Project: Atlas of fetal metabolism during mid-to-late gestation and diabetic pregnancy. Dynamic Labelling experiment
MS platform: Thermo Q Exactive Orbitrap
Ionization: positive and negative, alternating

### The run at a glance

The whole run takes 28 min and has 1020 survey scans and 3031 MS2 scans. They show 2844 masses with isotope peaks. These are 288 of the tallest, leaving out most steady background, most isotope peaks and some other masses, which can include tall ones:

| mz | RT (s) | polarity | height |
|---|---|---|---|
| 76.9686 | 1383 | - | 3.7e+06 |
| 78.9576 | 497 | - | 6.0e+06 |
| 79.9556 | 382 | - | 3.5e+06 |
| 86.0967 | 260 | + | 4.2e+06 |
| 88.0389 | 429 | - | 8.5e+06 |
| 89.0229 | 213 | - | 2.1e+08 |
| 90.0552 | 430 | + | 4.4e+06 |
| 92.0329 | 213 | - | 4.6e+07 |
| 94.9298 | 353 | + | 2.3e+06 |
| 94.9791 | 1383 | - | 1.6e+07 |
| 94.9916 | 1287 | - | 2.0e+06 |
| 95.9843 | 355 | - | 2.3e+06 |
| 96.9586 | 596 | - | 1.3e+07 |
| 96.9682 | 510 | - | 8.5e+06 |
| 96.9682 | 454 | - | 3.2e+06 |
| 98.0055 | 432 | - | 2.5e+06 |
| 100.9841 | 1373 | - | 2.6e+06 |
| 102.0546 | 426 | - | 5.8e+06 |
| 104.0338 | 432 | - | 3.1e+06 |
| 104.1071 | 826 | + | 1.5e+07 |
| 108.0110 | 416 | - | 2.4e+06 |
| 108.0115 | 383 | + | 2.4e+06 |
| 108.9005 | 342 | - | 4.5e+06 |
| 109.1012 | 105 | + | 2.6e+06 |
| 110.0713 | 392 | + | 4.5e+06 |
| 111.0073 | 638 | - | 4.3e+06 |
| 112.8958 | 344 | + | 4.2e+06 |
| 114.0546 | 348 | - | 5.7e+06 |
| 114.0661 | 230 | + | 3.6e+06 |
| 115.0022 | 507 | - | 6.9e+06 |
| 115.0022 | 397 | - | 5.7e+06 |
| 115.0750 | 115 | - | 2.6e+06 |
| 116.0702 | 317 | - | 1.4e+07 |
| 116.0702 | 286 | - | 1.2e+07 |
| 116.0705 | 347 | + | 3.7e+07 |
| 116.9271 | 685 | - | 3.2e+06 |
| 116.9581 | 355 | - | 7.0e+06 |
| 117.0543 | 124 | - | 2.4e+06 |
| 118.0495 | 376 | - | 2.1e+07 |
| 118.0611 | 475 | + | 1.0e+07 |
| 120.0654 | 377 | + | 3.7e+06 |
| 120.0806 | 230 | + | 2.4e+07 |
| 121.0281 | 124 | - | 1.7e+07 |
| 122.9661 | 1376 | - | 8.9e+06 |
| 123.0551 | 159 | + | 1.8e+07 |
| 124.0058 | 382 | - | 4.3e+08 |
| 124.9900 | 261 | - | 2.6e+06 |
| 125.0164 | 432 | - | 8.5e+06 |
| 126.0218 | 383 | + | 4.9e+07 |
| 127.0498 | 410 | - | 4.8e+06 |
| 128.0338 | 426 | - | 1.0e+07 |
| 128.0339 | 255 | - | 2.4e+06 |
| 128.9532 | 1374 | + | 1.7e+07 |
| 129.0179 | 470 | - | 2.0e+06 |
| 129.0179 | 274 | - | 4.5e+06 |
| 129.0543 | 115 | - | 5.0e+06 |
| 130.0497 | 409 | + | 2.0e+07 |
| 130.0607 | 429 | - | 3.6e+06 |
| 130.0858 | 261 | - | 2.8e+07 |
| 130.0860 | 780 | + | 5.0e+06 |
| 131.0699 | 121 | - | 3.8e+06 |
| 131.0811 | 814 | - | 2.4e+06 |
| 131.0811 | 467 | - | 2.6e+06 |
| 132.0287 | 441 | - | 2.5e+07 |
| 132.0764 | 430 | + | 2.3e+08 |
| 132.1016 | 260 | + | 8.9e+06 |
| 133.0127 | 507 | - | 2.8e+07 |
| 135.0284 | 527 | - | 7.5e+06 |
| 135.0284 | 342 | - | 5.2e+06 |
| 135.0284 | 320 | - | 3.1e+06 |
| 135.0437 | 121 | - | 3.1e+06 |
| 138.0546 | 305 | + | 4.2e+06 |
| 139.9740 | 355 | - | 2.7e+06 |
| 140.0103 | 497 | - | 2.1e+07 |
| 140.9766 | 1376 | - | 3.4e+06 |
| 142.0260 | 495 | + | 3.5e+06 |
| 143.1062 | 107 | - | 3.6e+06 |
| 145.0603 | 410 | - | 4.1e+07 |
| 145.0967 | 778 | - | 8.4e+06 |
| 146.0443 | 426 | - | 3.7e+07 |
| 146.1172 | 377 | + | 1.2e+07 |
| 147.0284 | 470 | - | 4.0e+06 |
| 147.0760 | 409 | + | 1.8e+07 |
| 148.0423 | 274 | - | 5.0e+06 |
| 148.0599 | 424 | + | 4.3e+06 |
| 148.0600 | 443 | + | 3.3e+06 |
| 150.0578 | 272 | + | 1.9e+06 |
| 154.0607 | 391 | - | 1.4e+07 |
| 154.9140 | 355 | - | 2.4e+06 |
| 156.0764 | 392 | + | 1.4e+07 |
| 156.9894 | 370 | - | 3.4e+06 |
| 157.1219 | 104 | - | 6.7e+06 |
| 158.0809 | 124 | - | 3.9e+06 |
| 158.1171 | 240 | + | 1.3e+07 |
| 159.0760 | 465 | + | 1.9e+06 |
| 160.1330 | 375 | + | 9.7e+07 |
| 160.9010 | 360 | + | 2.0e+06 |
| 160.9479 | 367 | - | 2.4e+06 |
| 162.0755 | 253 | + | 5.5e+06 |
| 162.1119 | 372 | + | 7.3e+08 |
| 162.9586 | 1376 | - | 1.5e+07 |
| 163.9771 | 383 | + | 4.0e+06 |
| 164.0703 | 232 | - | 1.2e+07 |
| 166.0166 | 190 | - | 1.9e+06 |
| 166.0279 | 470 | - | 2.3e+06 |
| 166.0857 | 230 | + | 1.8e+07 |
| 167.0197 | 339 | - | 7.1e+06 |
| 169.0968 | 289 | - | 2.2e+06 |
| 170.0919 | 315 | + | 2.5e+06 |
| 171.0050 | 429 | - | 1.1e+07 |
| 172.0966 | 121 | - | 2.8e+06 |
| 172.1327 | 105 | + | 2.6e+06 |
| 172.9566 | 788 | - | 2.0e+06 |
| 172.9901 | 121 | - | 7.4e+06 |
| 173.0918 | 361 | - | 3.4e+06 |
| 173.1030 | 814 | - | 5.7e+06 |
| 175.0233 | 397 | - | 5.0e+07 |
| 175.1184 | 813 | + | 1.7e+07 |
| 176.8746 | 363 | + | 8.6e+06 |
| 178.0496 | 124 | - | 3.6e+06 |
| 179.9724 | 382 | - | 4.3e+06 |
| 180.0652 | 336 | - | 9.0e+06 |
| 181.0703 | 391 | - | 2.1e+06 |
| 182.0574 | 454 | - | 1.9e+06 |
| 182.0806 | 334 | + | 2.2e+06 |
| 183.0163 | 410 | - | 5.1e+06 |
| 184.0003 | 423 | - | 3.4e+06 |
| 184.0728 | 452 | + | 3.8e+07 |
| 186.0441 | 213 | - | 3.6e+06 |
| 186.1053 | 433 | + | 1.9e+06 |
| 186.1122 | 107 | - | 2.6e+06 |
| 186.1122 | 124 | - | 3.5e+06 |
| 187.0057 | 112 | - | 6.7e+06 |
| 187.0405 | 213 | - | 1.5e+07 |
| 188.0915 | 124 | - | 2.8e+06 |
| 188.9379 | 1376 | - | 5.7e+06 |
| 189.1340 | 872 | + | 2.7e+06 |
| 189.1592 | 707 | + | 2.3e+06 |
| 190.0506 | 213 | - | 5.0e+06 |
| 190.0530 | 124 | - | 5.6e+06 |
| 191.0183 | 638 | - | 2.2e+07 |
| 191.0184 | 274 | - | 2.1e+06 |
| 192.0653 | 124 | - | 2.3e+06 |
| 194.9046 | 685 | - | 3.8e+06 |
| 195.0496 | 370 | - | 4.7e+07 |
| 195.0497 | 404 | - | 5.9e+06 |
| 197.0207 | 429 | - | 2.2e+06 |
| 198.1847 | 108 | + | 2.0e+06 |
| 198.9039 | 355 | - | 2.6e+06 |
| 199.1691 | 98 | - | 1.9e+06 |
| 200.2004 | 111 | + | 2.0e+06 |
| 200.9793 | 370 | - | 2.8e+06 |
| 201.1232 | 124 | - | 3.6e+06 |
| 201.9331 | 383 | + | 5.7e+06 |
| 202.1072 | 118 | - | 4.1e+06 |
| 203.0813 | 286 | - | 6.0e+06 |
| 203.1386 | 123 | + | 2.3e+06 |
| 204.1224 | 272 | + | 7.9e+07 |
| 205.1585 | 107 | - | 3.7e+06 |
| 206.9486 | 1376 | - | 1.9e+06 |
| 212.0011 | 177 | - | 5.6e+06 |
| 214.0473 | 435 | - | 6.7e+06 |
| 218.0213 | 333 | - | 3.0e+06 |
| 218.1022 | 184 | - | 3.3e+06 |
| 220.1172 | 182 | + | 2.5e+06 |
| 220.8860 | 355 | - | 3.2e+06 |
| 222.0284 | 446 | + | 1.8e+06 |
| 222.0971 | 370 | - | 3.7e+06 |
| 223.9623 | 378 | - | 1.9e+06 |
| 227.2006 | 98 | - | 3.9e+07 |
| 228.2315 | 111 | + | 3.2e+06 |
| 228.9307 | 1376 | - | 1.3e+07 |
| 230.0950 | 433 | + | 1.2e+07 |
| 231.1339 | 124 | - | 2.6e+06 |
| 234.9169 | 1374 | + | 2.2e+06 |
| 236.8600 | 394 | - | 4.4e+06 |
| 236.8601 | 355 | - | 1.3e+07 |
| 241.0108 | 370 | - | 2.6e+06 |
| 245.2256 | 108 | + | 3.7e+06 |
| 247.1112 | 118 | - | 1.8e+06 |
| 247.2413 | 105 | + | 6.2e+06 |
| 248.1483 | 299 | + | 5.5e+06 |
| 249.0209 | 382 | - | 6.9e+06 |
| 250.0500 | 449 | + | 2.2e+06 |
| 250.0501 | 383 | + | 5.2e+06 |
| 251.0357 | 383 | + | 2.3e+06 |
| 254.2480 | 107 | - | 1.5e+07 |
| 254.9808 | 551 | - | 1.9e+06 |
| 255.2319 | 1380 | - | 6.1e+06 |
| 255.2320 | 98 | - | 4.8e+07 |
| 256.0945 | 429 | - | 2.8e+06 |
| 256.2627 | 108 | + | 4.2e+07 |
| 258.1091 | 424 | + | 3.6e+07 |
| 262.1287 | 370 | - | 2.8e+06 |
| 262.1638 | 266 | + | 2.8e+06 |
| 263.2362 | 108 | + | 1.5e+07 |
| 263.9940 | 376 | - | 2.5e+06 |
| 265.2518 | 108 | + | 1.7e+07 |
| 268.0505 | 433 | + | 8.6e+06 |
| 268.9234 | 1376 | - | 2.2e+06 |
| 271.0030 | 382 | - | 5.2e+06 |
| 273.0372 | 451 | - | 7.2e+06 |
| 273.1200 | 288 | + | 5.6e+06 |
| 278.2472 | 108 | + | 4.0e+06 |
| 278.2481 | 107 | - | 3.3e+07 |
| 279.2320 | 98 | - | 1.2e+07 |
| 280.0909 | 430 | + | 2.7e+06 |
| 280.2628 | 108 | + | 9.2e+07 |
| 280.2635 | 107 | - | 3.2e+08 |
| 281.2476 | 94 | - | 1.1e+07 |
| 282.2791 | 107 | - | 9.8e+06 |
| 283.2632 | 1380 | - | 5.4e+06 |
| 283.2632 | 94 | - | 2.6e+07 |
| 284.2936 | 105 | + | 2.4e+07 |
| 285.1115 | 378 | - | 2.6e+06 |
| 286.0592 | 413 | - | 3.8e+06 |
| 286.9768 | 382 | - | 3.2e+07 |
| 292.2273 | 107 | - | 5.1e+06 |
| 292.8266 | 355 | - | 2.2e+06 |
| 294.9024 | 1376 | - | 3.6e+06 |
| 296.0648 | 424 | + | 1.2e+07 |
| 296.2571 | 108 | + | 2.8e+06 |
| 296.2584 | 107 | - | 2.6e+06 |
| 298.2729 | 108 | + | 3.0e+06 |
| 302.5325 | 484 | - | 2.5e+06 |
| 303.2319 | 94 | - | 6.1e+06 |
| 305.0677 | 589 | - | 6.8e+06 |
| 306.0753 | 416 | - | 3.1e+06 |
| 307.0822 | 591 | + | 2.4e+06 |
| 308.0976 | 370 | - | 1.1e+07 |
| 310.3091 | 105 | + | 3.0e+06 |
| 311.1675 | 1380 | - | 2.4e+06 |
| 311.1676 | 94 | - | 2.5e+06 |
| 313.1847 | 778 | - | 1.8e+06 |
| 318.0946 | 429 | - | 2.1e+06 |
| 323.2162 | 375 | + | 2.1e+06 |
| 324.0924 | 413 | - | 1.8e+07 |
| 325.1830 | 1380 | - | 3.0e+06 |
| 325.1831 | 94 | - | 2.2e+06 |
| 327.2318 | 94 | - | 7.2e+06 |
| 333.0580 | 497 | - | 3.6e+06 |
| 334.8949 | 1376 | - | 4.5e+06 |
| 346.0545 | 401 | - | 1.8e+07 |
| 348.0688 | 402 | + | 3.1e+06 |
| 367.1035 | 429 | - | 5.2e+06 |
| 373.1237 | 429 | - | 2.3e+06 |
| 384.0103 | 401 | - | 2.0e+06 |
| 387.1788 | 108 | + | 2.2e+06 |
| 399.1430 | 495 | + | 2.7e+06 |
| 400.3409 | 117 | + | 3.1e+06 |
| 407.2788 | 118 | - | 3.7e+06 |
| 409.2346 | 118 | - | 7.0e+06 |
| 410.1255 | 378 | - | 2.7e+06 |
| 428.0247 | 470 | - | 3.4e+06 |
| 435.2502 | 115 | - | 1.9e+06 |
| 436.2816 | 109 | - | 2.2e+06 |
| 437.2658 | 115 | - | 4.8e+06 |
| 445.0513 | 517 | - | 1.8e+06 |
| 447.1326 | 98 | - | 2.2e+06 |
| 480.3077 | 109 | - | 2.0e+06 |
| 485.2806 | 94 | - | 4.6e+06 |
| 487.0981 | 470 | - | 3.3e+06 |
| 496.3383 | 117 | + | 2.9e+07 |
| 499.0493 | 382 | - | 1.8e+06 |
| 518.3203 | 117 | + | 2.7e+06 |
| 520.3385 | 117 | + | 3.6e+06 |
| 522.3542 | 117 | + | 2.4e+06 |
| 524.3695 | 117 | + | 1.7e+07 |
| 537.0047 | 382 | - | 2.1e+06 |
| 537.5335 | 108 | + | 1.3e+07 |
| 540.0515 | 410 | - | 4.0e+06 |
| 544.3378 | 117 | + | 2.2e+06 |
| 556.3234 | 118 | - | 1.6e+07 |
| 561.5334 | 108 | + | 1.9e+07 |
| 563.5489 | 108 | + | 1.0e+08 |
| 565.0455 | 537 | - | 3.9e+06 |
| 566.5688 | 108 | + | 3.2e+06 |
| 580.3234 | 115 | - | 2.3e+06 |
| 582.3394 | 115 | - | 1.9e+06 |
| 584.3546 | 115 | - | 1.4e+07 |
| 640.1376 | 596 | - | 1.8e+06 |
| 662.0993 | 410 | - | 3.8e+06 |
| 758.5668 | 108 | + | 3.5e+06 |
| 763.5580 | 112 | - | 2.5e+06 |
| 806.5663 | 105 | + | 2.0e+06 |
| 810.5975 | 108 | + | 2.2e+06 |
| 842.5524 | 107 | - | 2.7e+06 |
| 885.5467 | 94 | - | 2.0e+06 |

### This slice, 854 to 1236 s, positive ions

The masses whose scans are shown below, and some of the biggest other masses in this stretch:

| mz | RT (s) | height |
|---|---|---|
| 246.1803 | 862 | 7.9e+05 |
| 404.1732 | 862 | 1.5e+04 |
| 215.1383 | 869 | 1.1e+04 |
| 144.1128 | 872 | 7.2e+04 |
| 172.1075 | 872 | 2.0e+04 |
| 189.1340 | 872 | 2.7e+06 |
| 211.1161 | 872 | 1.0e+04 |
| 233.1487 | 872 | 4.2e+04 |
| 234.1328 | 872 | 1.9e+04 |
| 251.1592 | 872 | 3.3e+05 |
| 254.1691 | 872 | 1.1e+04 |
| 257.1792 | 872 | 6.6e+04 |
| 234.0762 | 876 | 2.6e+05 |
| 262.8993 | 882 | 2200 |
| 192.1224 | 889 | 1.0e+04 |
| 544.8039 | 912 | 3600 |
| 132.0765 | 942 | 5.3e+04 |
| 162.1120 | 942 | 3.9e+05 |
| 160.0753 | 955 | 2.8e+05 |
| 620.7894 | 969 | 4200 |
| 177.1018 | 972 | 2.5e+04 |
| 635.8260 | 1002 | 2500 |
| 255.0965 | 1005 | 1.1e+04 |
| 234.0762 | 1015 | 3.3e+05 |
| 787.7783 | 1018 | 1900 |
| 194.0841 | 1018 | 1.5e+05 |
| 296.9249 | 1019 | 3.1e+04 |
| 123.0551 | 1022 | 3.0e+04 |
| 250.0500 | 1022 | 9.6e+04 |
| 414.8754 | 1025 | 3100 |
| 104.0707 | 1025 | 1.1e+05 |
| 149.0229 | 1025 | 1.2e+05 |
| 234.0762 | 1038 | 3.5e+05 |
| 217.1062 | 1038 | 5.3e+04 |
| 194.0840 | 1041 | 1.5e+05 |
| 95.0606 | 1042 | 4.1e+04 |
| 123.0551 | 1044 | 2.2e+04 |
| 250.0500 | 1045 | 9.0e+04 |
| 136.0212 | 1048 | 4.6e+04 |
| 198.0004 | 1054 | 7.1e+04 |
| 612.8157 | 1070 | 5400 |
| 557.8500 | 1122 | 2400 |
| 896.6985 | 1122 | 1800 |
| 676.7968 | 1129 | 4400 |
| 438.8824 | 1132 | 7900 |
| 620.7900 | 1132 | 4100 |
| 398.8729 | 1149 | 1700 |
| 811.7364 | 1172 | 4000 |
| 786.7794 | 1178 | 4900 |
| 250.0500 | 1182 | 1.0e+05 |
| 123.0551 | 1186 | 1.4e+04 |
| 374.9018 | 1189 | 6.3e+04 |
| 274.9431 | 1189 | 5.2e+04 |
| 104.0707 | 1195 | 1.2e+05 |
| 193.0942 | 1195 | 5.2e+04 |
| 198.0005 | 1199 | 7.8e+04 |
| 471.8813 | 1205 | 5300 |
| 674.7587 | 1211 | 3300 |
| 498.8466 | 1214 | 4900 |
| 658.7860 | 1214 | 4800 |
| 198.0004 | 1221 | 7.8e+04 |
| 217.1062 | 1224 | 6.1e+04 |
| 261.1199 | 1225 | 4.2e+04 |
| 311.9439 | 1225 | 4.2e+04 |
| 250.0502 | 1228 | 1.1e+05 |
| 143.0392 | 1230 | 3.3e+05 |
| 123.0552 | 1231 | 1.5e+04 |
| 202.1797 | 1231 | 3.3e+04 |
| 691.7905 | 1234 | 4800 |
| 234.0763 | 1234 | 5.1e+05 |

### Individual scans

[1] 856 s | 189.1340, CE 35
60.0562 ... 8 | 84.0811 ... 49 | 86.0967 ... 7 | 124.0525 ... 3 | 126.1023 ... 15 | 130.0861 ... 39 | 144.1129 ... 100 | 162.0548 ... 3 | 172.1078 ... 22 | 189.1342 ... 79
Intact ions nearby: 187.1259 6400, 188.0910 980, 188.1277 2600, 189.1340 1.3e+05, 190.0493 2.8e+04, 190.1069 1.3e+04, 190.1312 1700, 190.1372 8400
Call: Level 2: Homoarginine | C7H16N4O2 | [M+H]+ | N=C(N)NCCCCC(N)C(=O)O. (Organic acids and derivatives > Carboxylic acids and derivatives).
Peak formulas, by exact mass:
  84.0811 C5H10N+
  86.0967 C5H12N+
  126.1023 C6H12N3+
  130.0861 C6H12NO2+
  144.1129 C6H14N3O+
  172.1078 C7H14N3O2+
  189.1342 precursor

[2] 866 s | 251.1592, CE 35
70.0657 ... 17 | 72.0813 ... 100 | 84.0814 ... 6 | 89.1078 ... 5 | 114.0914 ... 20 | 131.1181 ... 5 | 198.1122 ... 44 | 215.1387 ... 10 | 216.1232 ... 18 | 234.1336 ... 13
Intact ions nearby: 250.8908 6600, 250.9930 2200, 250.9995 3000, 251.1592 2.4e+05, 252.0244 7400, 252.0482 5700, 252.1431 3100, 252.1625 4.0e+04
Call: Ion C10H23N2O5+, likely [M+H]+ of C10H22N2O5; structure open. Confidence 0.98. Likely class: Organooxygen compounds.
Peak formulas, by exact mass:
  70.0657 C4H8N+
  72.0813 C4H10N+
  84.0814 C5H10N+
  89.1078 C4H13N2+
  114.0914 C6H12NO+
  131.1181 C6H15N2O+
  198.1122 C10H16NO3+
  215.1387 C10H19N2O3+
  216.1232 C10H18NO4+
  234.1336 C10H20NO5+
Structure candidates for C10H22N2O5 [M+H]+, most likely first:
  NCCCCNCC(=O)C(O)C(O)C(O)CO (in silico) 0.05
  NCCCCNC1C(O)OC(CO)C(O)C1O (in silico) 0.04
  NCCCCNCC1(O)OC(CO)C(O)C1O (in silico) 0.04
  NCCCCNC(C=O)C(O)C(O)C(O)CO (in silico) 0.03
  something else 0.84

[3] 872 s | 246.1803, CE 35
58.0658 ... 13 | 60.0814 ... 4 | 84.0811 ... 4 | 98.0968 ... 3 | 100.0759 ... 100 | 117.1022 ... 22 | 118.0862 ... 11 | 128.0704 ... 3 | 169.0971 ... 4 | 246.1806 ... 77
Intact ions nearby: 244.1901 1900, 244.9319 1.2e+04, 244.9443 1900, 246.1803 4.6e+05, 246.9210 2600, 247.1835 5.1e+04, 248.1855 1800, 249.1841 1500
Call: Ion C11H24N3O3+, likely [M]+ of C11H24N3O3; structure open. Confidence 0.71. Likely class: Carboxylic acids and derivatives.
Peak formulas, by exact mass:
  58.0658 C3H8N+
  84.0811 C5H10N+
  100.0759 C5H10NO+
  117.1022 C5H13N2O+
  118.0862 C5H12NO2+
  169.0971 C8H13N2O2+
  246.1806 precursor
Structure candidates for C11H24N3O3 [M]+, most likely first:
  C[N+](C)(C)CC(=O)NCCCCC(N)C(=O)O 0.22
  C[N+](C)(C)CC(=O)NC(CCCCN)C(=O)O (in silico) 0.12
  something else 0.66

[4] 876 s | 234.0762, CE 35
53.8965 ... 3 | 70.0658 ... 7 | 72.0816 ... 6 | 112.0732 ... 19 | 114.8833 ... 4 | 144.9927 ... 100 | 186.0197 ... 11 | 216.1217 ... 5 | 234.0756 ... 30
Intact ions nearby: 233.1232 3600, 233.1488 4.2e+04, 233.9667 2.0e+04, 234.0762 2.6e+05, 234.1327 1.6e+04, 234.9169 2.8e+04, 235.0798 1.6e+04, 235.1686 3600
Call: Ion C7H17NNaO4S+, likely [M+Na]+ of C7H17NO4S; structure open. Confidence 0.96. Likely class: Organic sulfonic acids and derivatives.
Peak formulas, by exact mass:
  70.0658 C4H8N+
  72.0816 C4H10N+
  112.0732 C4H11NNaO+
  144.9927 C3H6NaO3S+
  234.0756 precursor
Structure candidates for C7H17NO4S [M+Na]+, most likely first:
  C[N+](C)(CCO)CCCS(=O)(=O)[O-] 0.33
  3-[2-hydroxypropyl(methyl)amino]propane-1-sulfonic acid, CC(O)CN(C)CCCS(=O)(=O)O 0.05
  CC[N+]([O-])(CC)CCCS(=O)(=O)O (in silico) 0.03
  something else 0.59

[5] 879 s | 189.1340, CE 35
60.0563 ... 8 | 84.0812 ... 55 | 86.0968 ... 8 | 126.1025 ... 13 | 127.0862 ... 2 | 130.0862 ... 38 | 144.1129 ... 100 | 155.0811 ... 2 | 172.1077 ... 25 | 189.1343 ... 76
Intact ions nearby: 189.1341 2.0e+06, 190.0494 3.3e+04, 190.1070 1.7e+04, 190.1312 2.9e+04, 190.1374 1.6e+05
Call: Level 2: Homoarginine | C7H16N4O2 | [M+H]+ | N=C(N)NCCCCC(N)C(=O)O. Belongs to Carboxylic acids and derivatives.
Peak formulas, by exact mass:
  84.0812 C5H10N+
  86.0968 C5H12N+
  126.1025 C6H12N3+
  127.0862 C6H11N2O+
  130.0862 C6H12NO2+
  144.1129 C6H14N3O+
  172.1077 C7H14N3O2+
  189.1343 precursor

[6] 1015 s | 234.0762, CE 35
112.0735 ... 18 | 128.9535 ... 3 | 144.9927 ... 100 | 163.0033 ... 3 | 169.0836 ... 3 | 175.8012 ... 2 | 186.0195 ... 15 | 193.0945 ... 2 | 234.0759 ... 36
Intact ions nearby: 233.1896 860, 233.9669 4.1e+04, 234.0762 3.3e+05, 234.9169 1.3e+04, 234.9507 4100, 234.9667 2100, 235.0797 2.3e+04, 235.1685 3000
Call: Tentatively C[N+](C)(CCO)CCCS(=O)(=O)[O-] (C7H17NO4S, [M+Na]+). Confidence 0.53. Likely class: Organic sulfonic acids and derivatives.
Peak formulas, by exact mass:
  112.0735 C4H11NNaO+
  144.9927 C3H6NaO3S+
  234.0759 precursor
Structure candidates for C7H17NO4S [M+Na]+, most likely first:
  C[N+](C)(CCO)CCCS(=O)(=O)[O-] 0.53
  something else 0.47

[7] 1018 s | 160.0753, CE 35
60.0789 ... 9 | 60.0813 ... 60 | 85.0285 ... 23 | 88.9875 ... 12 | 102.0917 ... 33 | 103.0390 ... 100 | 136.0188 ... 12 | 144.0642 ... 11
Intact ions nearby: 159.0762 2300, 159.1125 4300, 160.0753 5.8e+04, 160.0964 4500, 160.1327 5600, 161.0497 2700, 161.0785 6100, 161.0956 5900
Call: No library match. No confident formula.

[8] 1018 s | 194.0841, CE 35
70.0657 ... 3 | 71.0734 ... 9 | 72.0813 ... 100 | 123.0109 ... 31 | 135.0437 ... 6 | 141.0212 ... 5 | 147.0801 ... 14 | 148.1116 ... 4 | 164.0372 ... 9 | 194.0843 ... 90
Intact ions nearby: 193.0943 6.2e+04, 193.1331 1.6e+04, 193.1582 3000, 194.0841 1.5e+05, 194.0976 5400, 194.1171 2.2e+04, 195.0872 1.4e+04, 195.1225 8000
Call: Ion formula probably C7H16NO3S+. Confidence 0.77.
Peak formulas, by exact mass:
  72.0813 C4H10N+
  123.0109 C3H7O3S+
  164.0372 C5H10NO3S+
  194.0843 precursor

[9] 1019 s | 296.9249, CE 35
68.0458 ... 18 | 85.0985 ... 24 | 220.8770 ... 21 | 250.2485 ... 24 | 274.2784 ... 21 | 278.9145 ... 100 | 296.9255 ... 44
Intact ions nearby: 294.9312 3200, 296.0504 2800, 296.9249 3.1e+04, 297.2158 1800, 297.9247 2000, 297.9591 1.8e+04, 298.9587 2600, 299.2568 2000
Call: Ion formula probably C5H7NaO7PS2+. A better scan would help confirm this.

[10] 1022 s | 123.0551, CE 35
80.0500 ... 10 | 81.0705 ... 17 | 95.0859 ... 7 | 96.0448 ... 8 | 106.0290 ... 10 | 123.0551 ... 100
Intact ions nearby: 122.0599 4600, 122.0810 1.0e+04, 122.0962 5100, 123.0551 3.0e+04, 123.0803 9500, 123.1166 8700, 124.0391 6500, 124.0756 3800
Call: Ion formula C6H7N2O+; adduct and structure open. Confidence 0.98. Likely class: Pyridines and derivatives.
Peak formulas, by exact mass:
  80.0500 C5H6N+
  96.0448 C5H6NO+
  106.0290 C6H4NO+
  123.0551 precursor

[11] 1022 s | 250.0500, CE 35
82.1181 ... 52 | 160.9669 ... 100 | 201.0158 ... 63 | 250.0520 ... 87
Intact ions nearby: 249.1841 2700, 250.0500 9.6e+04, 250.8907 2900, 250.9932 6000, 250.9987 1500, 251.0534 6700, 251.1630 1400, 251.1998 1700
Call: Ion formula C7H17KNO4S+; adduct and structure open. Another ion of the same compound would help confirm this.

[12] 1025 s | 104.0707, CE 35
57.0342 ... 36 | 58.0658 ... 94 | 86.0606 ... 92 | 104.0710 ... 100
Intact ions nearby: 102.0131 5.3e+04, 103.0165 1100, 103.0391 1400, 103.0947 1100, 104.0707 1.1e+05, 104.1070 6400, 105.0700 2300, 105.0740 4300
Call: Tentatively 3-aminoisobutanoic acid, CC(CN)C(=O)O or a related isomer (C4H9NO2, [M+H]+). Confidence 0.58.
Peak formulas, by exact mass:
  57.0342 C3H5O+
  58.0658 C3H8N+
  86.0606 C4H8NO+
  104.0710 precursor
Structure candidates for C4H9NO2 [M+H]+, most likely first:
  3-aminoisobutanoic acid, CC(CN)C(=O)O 0.49
  something else 0.51

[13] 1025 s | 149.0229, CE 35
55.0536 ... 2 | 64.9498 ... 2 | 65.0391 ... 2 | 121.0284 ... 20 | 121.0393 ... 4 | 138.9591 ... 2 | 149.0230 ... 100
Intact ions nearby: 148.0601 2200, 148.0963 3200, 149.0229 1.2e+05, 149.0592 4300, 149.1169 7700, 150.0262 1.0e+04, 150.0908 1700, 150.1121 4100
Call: Ion formula C8H5O3+; adduct and structure open. Confidence 1.00.
Peak formulas, by exact mass:
  65.0391 C5H5+
  121.0284 C7H5O2+
  149.0230 precursor

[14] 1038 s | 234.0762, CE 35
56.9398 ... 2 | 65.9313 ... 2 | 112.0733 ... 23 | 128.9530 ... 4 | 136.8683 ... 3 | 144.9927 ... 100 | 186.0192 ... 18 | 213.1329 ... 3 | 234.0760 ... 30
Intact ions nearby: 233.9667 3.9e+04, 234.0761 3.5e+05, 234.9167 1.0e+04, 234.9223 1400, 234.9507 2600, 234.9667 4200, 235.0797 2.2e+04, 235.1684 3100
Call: Tentatively C[N+](C)(CCO)CCCS(=O)(=O)[O-] (C7H17NO4S, [M+Na]+). Confidence 0.52. Likely class: Organic sulfonic acids and derivatives.
Peak formulas, by exact mass:
  112.0733 C4H11NNaO+
  144.9927 C3H6NaO3S+
  234.0760 precursor
Structure candidates for C7H17NO4S [M+Na]+, most likely first:
  C[N+](C)(CCO)CCCS(=O)(=O)[O-] 0.52
  something else 0.48

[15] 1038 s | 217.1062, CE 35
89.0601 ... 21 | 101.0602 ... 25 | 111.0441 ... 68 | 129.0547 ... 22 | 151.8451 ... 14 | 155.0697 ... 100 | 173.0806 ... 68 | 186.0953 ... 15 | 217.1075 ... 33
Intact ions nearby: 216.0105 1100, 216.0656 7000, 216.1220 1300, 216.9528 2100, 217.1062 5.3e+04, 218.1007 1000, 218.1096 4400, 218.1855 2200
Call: Tentatively Lactone G (AA-DEG), O=C1CCCCC(=O)OCCOCCO1 or a related isomer (C10H16O5, [M+H]+). Confidence 0.60.
Peak formulas, by exact mass:
  89.0601 C4H9O2+
  101.0602 C5H9O2+
  111.0441 C6H7O2+
  129.0547 C6H9O3+
  155.0697 C8H11O3+
  173.0806 C8H13O4+
  217.1075 precursor
Structure candidates for C10H16O5 [M+H]+, most likely first:
  Lactone G (AA-DEG), O=C1CCCCC(=O)OCCOCCO1 0.30
  something else 0.70

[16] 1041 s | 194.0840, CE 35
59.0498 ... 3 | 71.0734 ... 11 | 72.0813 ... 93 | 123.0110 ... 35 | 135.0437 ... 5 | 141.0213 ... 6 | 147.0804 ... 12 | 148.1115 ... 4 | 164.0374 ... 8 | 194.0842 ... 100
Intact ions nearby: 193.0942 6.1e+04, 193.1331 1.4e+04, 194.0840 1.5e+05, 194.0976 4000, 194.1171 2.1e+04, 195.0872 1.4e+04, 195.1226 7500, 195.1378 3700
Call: Ion formula probably C7H16NO3S+. Confidence 0.77.
Peak formulas, by exact mass:
  72.0813 C4H10N+
  123.0110 C3H7O3S+
  164.0374 C5H10NO3S+
  194.0842 precursor

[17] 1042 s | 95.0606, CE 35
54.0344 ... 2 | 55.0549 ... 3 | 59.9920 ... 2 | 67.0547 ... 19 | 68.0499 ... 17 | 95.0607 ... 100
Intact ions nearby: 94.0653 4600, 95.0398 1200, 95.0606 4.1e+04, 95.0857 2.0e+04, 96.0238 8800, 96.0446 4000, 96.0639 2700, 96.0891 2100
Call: Ion C5H7N2+, likely [M+H]+ of C5H6N2; structure open. Confidence 0.91.
Peak formulas, by exact mass:
  54.0344 C3H4N+
  55.0549 C4H7+
  68.0499 C4H6N+
  95.0607 precursor
Structure candidates for C5H6N2 [M+H]+, most likely first:
  2-methylpyrazine, Cc1cnccn1 0.25
  2-methyl-2,3-diazabicyclo[3.1.0]hexa-1(5),3-diene, Cn1ncc2c1C2 0.03
  something else 0.72

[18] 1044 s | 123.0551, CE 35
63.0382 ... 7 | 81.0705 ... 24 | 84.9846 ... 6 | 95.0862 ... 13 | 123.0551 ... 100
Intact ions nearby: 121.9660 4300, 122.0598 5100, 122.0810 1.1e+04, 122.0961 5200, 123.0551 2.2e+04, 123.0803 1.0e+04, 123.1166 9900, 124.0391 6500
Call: Ion formula probably C6H7N2O+. The spectrum may be mixed.

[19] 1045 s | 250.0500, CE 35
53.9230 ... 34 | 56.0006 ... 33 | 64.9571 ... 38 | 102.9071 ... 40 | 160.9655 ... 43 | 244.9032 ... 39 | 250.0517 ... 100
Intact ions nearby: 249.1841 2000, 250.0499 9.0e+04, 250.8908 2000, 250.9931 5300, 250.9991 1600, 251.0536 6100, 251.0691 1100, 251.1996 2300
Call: Reads as inorganic or metal-containing ion. Confidence 0.65.

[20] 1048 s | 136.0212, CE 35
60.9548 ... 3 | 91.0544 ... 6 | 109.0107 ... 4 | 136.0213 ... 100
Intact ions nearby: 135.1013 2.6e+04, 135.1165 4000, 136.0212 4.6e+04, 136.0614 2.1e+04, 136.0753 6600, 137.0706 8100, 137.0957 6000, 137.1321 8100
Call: Ion formula C7H6NS+; adduct and structure open.

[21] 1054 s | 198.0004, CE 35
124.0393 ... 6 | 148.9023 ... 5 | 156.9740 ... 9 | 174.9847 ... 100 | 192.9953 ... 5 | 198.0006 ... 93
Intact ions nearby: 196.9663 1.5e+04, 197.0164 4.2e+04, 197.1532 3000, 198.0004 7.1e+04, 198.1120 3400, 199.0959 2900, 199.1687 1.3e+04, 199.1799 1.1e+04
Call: Reads as inorganic or metal-containing ion. Confidence 0.65.

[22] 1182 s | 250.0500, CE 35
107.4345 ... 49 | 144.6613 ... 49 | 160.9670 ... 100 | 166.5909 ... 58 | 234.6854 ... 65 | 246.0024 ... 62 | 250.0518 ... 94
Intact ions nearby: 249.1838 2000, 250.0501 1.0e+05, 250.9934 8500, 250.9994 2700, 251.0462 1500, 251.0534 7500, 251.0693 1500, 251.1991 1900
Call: Ion formula C7H17KNO4S+; adduct and structure open. Another ion of the same compound would help confirm this. Some main peaks are unassigned, so the spectrum may be mixed.

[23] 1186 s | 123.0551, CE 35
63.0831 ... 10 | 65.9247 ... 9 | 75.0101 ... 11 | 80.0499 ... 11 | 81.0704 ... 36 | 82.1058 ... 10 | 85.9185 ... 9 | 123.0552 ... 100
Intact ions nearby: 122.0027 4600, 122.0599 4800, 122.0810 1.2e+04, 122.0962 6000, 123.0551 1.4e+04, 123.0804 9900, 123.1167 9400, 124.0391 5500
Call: Ion formula C6H7N2O+; adduct and structure open. A better scan would help confirm this. The spectrum may be mixed.

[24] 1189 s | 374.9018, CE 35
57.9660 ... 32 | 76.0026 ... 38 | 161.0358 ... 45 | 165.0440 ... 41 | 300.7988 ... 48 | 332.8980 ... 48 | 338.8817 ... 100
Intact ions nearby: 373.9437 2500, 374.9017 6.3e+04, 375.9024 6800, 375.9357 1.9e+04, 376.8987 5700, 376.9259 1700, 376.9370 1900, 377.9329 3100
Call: Reads as inorganic or metal-containing ion. Confidence 0.65.

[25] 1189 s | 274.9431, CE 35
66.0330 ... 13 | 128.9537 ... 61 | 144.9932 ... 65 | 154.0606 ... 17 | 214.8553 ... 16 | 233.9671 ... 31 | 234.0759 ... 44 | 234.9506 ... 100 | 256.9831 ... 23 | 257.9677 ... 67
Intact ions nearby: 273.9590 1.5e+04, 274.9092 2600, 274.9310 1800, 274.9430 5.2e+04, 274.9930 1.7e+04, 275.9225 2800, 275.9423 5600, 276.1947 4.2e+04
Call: Reads as inorganic or metal-containing ion. Confidence 0.80.

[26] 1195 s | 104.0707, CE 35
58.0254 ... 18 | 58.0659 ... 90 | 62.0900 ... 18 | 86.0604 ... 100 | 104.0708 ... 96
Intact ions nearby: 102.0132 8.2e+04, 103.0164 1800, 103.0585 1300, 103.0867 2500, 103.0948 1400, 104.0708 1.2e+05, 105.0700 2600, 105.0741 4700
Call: Ion C4H10NO2+, likely [M+H]+ of C4H9NO2; structure open. Confidence 0.72.
Peak formulas, by exact mass:
  58.0659 C3H8N+
  86.0604 C4H8NO+
  104.0708 precursor
Structure candidates for C4H9NO2 [M+H]+, most likely first:
  3-aminoisobutanoic acid, CC(CN)C(=O)O 0.24
  2-aminobut-2-ene-1,1-diol, CC=C(N)C(O)O 0.04
  3-amino-1-hydroxybutan-2-one, CC(N)C(=O)CO 0.04
  something else 0.68

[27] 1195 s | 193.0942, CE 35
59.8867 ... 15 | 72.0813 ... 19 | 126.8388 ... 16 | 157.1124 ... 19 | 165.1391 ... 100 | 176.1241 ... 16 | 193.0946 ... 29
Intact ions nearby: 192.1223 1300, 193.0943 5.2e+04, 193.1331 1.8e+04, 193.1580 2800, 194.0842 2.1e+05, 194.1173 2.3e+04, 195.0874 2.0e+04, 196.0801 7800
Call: Ion formula C8H14N2NaO2+; adduct and structure open. Another ion of the same compound would help confirm this. Some main peaks are unassigned, so the spectrum may be mixed.

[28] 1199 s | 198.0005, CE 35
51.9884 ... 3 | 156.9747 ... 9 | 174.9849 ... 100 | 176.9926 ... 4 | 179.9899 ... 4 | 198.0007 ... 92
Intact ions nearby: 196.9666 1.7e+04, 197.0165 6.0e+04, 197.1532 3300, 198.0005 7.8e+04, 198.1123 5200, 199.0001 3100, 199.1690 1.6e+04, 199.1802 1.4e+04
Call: Reads as inorganic or metal-containing ion. Confidence 0.80.

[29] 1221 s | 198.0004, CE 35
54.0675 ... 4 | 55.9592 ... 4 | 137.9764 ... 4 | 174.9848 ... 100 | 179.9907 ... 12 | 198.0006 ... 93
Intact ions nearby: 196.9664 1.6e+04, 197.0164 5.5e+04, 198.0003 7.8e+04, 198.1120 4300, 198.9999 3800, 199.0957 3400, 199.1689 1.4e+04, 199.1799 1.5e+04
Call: Reads as inorganic or metal-containing ion. Confidence 0.65.

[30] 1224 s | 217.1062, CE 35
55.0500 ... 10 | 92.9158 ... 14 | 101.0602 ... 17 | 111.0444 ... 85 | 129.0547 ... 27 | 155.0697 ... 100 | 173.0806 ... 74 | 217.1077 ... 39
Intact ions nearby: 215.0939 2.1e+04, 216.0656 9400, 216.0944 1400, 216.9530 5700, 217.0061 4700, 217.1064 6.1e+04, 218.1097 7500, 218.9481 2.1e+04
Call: Tentatively Lactone G (AA-DEG), O=C1CCCCC(=O)OCCOCCO1 or a related isomer (C10H16O5, [M+H]+). Confidence 0.60.
Peak formulas, by exact mass:
  101.0602 C5H9O2+
  111.0444 C6H7O2+
  129.0547 C6H9O3+
  155.0697 C8H11O3+
  173.0806 C8H13O4+
  217.1077 precursor
Structure candidates for C10H16O5 [M+H]+, most likely first:
  Lactone G (AA-DEG), O=C1CCCCC(=O)OCCOCCO1 0.30
  something else 0.70

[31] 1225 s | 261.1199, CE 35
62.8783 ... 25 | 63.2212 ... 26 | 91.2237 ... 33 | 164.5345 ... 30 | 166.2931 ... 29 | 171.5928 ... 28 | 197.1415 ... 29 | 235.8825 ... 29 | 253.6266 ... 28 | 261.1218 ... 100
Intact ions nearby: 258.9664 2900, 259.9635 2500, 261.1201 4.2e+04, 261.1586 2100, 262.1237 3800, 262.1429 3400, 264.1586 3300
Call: Ion formula C12H18N2NaO3+; adduct and structure open. Another ion of the same compound would help confirm this. Some main peaks are unassigned, so the spectrum may be mixed.

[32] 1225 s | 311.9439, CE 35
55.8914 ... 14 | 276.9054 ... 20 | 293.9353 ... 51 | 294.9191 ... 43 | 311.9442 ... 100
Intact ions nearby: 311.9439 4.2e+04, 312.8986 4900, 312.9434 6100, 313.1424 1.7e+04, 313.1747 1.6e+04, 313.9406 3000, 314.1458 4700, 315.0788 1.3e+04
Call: Reads as inorganic or metal-containing ion. Confidence 0.80.

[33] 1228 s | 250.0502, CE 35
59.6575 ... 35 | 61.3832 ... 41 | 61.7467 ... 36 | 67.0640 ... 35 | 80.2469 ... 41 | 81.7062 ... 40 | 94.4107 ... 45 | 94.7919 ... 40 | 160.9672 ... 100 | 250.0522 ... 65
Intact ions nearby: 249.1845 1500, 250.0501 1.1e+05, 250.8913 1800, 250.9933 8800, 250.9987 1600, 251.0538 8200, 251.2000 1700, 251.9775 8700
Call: Ion formula C7H17KNO4S+; adduct and structure open. Another ion of the same compound would help confirm this. Some main peaks are unassigned, so the spectrum may be mixed.

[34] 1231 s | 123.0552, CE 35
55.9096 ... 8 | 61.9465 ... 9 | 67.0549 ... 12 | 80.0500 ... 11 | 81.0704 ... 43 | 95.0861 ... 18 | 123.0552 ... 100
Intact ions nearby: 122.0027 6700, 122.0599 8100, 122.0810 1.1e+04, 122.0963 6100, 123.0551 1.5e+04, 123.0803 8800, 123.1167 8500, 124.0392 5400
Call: Ion formula C6H7N2O+; adduct and structure open. The spectrum may be mixed.

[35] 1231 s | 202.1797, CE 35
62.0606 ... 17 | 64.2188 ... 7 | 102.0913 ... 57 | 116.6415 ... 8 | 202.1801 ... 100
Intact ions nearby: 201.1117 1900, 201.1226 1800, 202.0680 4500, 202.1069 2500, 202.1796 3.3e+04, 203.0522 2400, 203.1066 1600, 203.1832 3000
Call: [M+H]+ of C11H23NO2; probably 4-Hydroxy-1-(2-hydroxyethyl)-2,2,6,6-tetramethylpiperidine, CC1(C)CC(O)CC(C)(C)N1CCO or a near isomer. Confidence 0.74.
Peak formulas, by exact mass:
  62.0606 C2H8NO+
  102.0913 C5H12NO+
  202.1801 precursor
Structure candidates for C11H23NO2 [M+H]+, most likely first:
  4-Hydroxy-1-(2-hydroxyethyl)-2,2,6,6-tetramethylpiperidine, CC1(C)CC(O)CC(C)(C)N1CCO 0.35
  something else 0.65

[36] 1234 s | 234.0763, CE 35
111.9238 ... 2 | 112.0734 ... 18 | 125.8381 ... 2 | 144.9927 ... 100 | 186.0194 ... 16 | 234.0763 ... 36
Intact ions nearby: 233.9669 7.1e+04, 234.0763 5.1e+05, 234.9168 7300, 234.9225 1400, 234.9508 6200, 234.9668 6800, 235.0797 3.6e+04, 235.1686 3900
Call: Tentatively C[N+](C)(CCO)CCCS(=O)(=O)[O-] (C7H17NO4S, [M+Na]+). Confidence 0.53. Likely class: Organic sulfonic acids and derivatives.
Peak formulas, by exact mass:
  112.0734 C4H11NNaO+
  144.9927 C3H6NaO3S+
  234.0763 precursor
Structure candidates for C7H17NO4S [M+Na]+, most likely first:
  C[N+](C)(CCO)CCCS(=O)(=O)[O-] 0.53
  something else 0.47

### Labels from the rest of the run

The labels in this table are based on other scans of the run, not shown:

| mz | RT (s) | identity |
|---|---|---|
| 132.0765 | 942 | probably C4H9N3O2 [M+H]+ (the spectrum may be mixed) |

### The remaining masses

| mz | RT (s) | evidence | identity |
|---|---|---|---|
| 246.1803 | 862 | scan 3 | probably C11H24N3O3 [M]+ |
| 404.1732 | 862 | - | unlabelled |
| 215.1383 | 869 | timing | probably [M+H-2H2O]+ of the molecule that gives 251.1592 (C10H22N2O5) |
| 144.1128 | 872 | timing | probably an in-source fragment of the molecule that gives 189.1340 (putatively Homoarginine) |
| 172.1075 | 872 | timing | probably [M+H-NH3]+ of the molecule that gives 189.1340 (putatively Homoarginine) |
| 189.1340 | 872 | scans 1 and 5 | putatively Homoarginine, C7H16N4O2 [M+H]+ |
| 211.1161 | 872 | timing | probably [M+Na]+ of the molecule that gives 189.1340 (putatively Homoarginine) |
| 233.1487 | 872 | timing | probably [M+H-H2O]+ of the molecule that gives 251.1592 (C10H22N2O5) |
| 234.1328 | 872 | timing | probably [M+H-NH3]+ of the molecule that gives 251.1592 (C10H22N2O5) |
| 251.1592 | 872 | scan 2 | probably C10H22N2O5 [M+H]+ |
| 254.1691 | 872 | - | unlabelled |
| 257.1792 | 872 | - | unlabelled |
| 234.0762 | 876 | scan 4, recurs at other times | probably C7H17NO4S [M+Na]+ (perhaps background, or a peak's tail) |
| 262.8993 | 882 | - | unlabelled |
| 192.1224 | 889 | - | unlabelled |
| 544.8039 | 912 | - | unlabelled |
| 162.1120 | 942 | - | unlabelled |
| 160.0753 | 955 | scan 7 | unlabelled |
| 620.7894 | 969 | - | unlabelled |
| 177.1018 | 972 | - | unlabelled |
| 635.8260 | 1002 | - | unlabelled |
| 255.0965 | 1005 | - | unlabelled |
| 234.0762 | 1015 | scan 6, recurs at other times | tentatively C[N+](C)(CCO)CCCS(=O)(=O)[O-], C7H17NO4S [M+Na]+, usually a lab contaminant (perhaps background, or a peak's tail) |
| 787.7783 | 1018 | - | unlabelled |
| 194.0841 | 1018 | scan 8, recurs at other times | tentatively C7H16NO3S+ (perhaps background, or a peak's tail) |
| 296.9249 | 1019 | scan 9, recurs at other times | tentatively C5H7NaO7PS2+ (perhaps background, or a peak's tail) |
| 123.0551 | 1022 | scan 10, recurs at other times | C6H7N2O+ (perhaps background, or a peak's tail) |
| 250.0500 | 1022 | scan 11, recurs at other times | probably C7H17KNO4S+ (perhaps background, or a peak's tail) |
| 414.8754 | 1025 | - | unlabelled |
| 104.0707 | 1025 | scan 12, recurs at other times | tentatively 3-aminoisobutanoic acid or an isomer, C4H9NO2 [M+H]+ (perhaps background, or a peak's tail) |
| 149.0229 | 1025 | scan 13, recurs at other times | C8H5O3+ (perhaps background, or a peak's tail) |
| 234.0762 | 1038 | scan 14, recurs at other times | tentatively C[N+](C)(CCO)CCCS(=O)(=O)[O-], C7H17NO4S [M+Na]+, usually a lab contaminant (perhaps background, or a peak's tail) |
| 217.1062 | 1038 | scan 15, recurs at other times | tentatively Lactone G (AA-DEG) or an isomer, C10H16O5 [M+H]+, usually a lab contaminant (perhaps background, or a peak's tail) |
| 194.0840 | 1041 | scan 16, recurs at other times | tentatively C7H16NO3S+ (perhaps background, or a peak's tail) |
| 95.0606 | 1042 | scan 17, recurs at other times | probably C5H6N2 [M+H]+ (perhaps background, or a peak's tail) |
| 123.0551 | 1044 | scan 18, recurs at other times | tentatively C6H7N2O+ (the spectrum may be mixed) (perhaps background, or a peak's tail) |
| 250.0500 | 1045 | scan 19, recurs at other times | probably an inorganic or metal-containing ion (perhaps background, or a peak's tail) |
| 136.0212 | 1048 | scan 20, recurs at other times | probably C7H6NS+ (perhaps background, or a peak's tail) |
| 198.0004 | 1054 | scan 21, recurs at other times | probably an inorganic or metal-containing ion (perhaps background, or a peak's tail) |
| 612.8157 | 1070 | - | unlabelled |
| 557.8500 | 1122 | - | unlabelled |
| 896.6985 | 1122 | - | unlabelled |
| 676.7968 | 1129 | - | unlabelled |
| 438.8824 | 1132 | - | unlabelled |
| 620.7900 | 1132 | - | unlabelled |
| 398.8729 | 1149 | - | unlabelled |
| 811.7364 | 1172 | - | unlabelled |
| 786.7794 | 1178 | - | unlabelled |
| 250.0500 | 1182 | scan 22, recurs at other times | probably C7H17KNO4S+ (the spectrum may be mixed) (perhaps background, or a peak's tail) |
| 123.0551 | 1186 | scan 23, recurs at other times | probably C6H7N2O+ (the spectrum may be mixed) (perhaps background, or a peak's tail) |
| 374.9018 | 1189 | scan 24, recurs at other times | probably an inorganic or metal-containing ion (perhaps background, or a peak's tail) |
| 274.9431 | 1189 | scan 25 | probably an inorganic or metal-containing ion |
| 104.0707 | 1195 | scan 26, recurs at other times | probably C4H9NO2 [M+H]+ (perhaps background, or a peak's tail) |
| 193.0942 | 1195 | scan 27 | probably C8H14N2NaO2+ (the spectrum may be mixed) |
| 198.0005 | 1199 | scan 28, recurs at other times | probably an inorganic or metal-containing ion (perhaps background, or a peak's tail) |
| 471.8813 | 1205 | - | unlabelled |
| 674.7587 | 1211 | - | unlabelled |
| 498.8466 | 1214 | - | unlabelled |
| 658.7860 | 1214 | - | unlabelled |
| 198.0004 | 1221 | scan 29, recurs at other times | probably an inorganic or metal-containing ion (perhaps background, or a peak's tail) |
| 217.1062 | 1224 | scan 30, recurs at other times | tentatively Lactone G (AA-DEG) or an isomer, C10H16O5 [M+H]+, usually a lab contaminant (perhaps background, or a peak's tail) |
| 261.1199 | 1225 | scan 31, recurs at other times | probably C12H18N2NaO3+ (the spectrum may be mixed) (perhaps background, or a peak's tail) |
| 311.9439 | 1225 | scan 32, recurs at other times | probably an inorganic or metal-containing ion (perhaps background, or a peak's tail) |
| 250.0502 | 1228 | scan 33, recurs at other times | probably C7H17KNO4S+ (the spectrum may be mixed) (perhaps background, or a peak's tail) |
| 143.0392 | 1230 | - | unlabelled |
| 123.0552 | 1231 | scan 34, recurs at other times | probably C6H7N2O+ (the spectrum may be mixed) (perhaps background, or a peak's tail) |
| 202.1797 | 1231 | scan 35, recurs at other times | likely 4-Hydroxy-1-(2-hydroxyethyl)-2,2,6,6-tetramethylpiperidine or an isomer, C11H23NO2 [M+H]+, usually a lab contaminant (perhaps background, or a peak's tail) |
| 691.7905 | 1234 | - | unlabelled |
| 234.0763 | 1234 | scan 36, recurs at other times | tentatively C[N+](C)(CCO)CCCS(=O)(=O)[O-], C7H17NO4S [M+Na]+, usually a lab contaminant (perhaps background, or a peak's tail) |

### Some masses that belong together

- At 872 s, 4 masses probably come from one molecule, putatively Homoarginine (C7H16N4O2): 189.1340 [M+H]+, 211.1161 [M+Na]+, 172.1075 [M+H-NH3]+ and 144.1128 fragment.
- At 872 s, 4 masses probably come from one molecule, C10H22N2O5: 251.1592 [M+H]+, 233.1487 [M+H-H2O]+, 215.1383 [M+H-2H2O]+ and 234.1328 [M+H-NH3]+.